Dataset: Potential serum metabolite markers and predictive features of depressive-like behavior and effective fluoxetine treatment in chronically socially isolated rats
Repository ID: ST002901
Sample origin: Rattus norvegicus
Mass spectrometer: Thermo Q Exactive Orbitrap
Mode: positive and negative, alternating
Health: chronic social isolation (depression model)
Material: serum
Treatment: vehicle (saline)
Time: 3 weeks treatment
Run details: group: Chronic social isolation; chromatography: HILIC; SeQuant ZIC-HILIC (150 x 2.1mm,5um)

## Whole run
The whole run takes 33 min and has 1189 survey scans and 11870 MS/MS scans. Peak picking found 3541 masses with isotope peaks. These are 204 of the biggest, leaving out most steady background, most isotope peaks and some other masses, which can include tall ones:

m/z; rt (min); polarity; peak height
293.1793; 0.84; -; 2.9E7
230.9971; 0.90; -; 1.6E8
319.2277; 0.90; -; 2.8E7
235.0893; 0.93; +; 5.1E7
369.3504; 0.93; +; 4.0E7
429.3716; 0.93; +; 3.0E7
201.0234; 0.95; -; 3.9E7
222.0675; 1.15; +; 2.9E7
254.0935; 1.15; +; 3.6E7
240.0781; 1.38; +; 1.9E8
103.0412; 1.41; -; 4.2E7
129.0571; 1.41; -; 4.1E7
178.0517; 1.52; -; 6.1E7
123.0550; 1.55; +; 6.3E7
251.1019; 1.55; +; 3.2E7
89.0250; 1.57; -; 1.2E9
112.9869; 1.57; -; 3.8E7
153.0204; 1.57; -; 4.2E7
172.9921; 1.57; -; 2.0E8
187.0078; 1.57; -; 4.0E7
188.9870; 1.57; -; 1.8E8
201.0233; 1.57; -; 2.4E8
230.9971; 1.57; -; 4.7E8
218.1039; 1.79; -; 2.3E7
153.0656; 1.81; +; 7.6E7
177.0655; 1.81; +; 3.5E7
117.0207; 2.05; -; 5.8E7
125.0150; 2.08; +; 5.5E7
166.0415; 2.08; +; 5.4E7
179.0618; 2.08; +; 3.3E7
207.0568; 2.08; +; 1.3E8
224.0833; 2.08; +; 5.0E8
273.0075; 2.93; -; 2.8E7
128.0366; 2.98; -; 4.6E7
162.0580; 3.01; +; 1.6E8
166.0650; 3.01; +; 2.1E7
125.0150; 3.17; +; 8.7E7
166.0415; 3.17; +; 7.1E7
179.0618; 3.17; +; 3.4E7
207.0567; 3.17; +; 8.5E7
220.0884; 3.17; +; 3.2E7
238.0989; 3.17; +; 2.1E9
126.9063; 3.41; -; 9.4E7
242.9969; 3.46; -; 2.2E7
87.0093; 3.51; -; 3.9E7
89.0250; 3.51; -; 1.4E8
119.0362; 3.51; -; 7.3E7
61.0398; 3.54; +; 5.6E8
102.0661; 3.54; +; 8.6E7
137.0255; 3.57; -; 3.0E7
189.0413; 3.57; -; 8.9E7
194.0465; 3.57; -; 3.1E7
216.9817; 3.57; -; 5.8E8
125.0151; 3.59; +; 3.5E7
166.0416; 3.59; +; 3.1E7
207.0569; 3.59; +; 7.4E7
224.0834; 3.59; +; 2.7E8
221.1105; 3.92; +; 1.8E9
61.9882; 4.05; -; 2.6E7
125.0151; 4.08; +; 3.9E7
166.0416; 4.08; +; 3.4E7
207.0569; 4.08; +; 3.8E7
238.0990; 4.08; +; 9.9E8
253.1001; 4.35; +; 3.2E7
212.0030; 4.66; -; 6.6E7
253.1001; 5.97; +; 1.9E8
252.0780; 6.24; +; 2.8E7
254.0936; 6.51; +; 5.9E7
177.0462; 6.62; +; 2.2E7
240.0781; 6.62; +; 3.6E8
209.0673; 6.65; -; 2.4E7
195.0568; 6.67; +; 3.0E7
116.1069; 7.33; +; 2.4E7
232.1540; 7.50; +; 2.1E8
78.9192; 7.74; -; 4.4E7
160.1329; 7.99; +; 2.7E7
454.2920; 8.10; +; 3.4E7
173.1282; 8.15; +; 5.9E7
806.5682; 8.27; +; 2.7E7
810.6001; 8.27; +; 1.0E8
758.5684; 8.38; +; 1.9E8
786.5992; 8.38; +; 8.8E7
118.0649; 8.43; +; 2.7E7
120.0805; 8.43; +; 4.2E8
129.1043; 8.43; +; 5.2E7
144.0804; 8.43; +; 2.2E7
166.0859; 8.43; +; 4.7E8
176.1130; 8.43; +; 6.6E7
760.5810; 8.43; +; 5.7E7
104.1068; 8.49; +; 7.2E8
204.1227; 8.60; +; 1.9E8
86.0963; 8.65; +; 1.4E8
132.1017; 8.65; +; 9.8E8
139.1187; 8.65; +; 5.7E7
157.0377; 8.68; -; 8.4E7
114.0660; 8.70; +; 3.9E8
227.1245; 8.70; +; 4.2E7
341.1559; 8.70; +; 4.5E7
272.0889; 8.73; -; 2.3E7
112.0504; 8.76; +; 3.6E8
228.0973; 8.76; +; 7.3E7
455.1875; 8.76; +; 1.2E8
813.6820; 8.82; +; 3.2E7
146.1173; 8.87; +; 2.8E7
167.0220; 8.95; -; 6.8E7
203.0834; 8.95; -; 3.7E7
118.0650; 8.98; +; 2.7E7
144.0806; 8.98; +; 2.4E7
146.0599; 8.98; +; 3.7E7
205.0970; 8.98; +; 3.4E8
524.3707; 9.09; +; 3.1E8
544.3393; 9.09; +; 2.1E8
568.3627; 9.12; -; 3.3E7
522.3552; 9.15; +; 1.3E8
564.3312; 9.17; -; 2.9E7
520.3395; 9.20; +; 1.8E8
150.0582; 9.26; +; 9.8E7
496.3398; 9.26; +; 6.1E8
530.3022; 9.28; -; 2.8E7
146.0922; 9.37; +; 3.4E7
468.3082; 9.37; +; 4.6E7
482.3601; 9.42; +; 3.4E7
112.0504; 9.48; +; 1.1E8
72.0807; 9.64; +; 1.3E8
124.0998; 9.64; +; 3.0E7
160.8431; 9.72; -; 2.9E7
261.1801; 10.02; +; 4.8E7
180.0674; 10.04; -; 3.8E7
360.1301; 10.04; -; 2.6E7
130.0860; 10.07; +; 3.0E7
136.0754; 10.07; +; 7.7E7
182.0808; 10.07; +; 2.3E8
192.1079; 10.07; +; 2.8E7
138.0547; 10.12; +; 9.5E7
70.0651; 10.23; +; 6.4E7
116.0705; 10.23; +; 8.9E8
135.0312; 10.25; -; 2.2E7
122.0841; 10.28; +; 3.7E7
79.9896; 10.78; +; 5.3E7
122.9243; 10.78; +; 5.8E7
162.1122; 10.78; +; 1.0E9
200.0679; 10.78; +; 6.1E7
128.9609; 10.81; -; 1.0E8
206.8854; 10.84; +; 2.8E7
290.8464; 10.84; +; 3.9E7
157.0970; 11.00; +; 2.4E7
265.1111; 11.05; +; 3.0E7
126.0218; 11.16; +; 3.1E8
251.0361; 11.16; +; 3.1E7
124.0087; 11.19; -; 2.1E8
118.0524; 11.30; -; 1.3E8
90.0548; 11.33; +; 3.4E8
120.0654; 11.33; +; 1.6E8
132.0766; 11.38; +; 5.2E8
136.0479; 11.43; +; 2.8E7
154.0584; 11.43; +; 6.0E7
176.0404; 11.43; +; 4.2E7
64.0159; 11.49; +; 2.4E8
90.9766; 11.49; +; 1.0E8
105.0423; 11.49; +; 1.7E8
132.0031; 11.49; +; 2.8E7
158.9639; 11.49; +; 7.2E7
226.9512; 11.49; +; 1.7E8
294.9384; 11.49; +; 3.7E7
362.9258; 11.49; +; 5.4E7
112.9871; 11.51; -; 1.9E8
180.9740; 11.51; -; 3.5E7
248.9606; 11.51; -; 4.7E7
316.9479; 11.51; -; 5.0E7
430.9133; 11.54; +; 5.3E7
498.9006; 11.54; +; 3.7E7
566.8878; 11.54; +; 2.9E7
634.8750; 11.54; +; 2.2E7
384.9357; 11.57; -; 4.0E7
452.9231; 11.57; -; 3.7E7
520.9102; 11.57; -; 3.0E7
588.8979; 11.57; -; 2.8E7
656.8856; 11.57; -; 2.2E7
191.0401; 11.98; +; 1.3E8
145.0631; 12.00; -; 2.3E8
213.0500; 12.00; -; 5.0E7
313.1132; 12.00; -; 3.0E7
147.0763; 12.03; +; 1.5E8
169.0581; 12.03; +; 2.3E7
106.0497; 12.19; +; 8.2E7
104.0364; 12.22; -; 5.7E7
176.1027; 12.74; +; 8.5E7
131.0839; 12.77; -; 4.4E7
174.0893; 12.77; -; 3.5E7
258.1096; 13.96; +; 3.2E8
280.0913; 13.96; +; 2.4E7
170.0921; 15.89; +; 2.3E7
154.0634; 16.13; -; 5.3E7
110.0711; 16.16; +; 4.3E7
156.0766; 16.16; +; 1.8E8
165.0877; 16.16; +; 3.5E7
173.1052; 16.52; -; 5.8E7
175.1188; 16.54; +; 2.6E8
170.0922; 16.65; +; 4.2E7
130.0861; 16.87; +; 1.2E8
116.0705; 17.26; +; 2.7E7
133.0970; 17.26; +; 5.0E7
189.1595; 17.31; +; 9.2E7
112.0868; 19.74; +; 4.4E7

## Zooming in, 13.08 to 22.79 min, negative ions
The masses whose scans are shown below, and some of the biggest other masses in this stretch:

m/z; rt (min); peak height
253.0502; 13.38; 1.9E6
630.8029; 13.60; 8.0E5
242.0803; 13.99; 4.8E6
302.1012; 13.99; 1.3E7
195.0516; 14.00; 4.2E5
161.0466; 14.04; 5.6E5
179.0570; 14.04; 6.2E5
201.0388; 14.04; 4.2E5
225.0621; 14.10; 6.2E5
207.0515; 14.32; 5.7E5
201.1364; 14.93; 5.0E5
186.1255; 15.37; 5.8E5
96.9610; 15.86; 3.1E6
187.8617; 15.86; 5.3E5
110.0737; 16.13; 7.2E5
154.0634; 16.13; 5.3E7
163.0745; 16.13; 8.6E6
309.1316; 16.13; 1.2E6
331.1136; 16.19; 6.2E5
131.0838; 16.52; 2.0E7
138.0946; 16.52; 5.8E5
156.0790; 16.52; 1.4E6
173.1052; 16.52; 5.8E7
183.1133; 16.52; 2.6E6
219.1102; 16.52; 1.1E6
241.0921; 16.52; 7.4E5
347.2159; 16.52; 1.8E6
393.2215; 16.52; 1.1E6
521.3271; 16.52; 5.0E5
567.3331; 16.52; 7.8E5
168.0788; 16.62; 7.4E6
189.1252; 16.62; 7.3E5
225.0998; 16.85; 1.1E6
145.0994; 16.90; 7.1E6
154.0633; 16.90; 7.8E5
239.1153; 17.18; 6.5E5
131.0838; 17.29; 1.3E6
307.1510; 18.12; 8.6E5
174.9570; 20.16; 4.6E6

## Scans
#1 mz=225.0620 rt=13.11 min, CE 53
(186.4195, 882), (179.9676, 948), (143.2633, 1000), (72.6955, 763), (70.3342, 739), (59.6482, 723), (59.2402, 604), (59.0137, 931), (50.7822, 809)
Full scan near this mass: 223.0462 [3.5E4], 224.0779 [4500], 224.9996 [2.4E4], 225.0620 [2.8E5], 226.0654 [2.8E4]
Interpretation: Ion formula probably C8H9N4O4-. Another ion of the same compound would help confirm this. Some main peaks are unassigned, so the spectrum may be mixed.

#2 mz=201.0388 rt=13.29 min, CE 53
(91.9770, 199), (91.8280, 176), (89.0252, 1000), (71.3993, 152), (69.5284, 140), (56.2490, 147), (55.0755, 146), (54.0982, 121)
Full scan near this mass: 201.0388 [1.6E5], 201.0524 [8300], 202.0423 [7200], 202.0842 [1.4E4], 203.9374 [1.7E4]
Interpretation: Composition C7H6N4NaO2-; not identified further. Another ion of the same compound would help confirm this. Some main peaks are unassigned, so the spectrum may be mixed.

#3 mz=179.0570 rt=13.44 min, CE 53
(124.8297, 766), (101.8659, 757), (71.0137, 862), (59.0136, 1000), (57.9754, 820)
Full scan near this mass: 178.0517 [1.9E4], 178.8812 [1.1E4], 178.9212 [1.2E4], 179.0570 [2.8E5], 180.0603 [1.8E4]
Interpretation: Ion formula probably C7H7N4O2-. Some main peaks are unassigned, so the spectrum may be mixed.

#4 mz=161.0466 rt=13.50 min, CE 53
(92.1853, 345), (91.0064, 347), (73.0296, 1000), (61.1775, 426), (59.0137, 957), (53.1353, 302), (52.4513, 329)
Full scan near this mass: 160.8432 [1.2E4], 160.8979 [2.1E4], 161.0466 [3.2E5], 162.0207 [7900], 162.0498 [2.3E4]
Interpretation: Ion formula probably C7H5N4O-.

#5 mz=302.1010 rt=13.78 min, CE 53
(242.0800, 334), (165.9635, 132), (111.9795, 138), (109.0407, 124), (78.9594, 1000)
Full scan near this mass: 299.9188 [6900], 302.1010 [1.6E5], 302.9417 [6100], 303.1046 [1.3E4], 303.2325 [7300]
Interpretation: Composition C9H21NO8P-; not identified further. Estimated probability 0.92.
Assigned peaks: 242.0800 C7H17NO6P- (loss of C2H4O2); 78.9594 O3P-

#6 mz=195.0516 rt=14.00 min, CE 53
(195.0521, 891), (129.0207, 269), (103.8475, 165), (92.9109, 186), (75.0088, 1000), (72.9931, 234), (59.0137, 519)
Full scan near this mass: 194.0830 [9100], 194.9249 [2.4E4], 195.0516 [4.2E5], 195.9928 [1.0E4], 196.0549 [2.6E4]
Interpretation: Composition C6H11O7-; not identified further. Estimated probability 0.92.
Assigned peaks: 195.0521 C6H11O7- (precursor); 129.0207 C5H5O4-; 75.0088 C2H3O3- (loss of C4H8O4); 72.9931 C2HO3- (loss of C4H10O4); 59.0137 C2H3O2- (loss of C4H8O5)

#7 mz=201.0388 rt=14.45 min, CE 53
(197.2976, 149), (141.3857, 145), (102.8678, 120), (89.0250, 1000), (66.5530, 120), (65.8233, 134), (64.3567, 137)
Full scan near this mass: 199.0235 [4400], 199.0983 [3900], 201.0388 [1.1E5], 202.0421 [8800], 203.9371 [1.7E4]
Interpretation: Ion formula probably C7H6N4NaO2-. Another ion of the same compound would help confirm this. Estimated probability 0.85.

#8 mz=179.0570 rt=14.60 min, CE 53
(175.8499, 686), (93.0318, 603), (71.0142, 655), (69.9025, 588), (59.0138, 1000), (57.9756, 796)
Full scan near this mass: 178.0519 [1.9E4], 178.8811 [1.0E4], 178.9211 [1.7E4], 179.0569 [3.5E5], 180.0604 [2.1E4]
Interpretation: Likely formula C7H8N4O2 ([M-H]-, ion C7H7N4O2-).

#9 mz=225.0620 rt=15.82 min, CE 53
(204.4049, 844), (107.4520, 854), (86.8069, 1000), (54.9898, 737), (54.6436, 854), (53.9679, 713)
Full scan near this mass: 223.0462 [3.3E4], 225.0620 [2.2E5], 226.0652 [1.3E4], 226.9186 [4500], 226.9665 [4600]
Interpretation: Ion formula probably C8H9N4O4-. Another ion of the same compound would help confirm this. Some main peaks are unassigned, so the spectrum may be mixed.

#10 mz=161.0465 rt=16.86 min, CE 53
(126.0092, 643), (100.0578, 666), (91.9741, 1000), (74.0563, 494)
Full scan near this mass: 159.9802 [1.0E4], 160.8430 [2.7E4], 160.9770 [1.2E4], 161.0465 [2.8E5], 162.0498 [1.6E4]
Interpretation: Ion formula probably C7H5N4O-. Another ion of the same compound would help confirm this. Some main peaks are unassigned, so the spectrum may be mixed.

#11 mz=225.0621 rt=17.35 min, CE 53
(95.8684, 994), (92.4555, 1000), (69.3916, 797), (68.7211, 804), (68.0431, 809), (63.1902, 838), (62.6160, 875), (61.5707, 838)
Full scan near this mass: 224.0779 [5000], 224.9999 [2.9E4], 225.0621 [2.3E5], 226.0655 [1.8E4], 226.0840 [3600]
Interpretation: Ion formula probably C8H9N4O4-. Another ion of the same compound would help confirm this. Some main peaks are unassigned, so the spectrum may be mixed.

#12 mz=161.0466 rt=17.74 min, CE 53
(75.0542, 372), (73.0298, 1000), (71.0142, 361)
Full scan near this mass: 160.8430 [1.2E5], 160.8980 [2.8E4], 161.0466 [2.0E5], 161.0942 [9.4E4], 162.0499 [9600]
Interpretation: Ion formula probably C7H5N4O-. Another ion of the same compound would help confirm this. The spectrum may be mixed.

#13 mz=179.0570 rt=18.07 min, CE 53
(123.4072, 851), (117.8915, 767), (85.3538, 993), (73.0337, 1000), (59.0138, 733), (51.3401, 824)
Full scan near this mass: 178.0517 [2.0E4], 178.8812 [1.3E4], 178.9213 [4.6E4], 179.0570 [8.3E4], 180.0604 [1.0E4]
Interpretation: Ion formula probably C7H7N4O2-. Some main peaks are unassigned, so the spectrum may be mixed.

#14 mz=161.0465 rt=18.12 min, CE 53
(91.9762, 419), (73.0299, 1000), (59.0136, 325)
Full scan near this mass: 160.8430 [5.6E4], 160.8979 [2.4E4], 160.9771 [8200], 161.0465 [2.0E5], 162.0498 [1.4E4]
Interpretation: Ion formula probably C6H9O5-. Estimated probability 0.60.
Assigned peaks: 73.0299 C3H5O2- (loss of C3H4O3); 59.0136 C2H3O2- (loss of C4H6O3)

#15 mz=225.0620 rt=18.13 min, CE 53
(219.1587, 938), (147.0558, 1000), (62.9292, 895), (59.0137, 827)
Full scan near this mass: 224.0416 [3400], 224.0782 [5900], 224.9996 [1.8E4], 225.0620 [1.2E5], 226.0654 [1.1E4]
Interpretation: Ion formula probably C8H9N4O4-. Another ion of the same compound would help confirm this. Some main peaks are unassigned, so the spectrum may be mixed.

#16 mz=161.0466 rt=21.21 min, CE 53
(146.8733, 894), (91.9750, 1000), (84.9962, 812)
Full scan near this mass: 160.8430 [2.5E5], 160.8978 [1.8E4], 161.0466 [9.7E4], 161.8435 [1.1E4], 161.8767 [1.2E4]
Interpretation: Ion formula probably C7H5N4O-. This scan alone may not settle the call. Some main peaks are unassigned, so the spectrum may be mixed. The spectrum may be mixed.

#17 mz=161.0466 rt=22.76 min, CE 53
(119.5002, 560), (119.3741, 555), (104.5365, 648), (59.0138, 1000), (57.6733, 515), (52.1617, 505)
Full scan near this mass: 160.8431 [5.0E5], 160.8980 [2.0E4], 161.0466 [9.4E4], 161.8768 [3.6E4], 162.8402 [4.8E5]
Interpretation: Ion formula probably C7H5N4O-. This scan alone may not settle the call. The spectrum may be mixed.

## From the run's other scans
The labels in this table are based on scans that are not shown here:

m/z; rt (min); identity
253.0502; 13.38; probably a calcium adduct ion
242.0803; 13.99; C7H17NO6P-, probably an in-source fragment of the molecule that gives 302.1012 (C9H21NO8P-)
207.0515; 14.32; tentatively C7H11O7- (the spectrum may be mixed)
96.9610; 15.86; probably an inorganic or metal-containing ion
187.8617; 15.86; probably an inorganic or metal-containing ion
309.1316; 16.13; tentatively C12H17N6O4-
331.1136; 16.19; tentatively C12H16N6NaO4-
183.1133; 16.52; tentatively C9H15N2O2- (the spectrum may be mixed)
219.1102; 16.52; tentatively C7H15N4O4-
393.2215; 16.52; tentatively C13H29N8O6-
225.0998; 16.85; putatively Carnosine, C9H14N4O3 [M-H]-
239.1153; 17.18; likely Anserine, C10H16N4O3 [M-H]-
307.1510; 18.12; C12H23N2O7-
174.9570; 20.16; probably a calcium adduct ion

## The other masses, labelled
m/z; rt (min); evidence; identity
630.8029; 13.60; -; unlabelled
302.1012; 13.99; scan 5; C9H21NO8P-
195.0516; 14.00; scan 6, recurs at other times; C6H11O7- (perhaps background, or a peak's tail)
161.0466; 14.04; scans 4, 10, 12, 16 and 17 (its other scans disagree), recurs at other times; tentatively C7H5N4O- (perhaps background, or a peak's tail)
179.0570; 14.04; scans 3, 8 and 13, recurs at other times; probably C7H8N4O2 [M-H]- (perhaps background, or a peak's tail)
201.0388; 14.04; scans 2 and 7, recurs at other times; probably C7H6N4NaO2- (the spectrum may be mixed) (perhaps background, or a peak's tail)
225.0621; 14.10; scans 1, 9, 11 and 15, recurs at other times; tentatively C8H9N4O4- (the spectrum may be mixed) (perhaps background, or a peak's tail)
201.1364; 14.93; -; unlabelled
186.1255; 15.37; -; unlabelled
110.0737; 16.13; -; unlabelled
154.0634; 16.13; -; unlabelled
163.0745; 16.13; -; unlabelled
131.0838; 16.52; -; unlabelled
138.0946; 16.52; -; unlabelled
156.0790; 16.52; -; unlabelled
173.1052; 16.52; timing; probably [M-H]- of the molecule that gives 219.1102 (tentatively C6H14N4O2)
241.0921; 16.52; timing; probably [M-H+HCOONa]- of the molecule that gives 219.1102 (tentatively C6H14N4O2)
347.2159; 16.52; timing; probably [2M-H]- of the molecule that gives 219.1102 (tentatively C6H14N4O2)
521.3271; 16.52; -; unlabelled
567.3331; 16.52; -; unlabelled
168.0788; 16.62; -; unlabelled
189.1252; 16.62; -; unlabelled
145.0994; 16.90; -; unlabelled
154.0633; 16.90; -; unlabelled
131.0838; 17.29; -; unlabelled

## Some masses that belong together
- At 16.52 min, 4 masses probably come from one molecule, C6H14N4O2: 219.1102 [M+HCOO]-, 173.1052 [M-H]-, 241.0921 [M-H+HCOONa]- and 347.2159 [2M-H]-.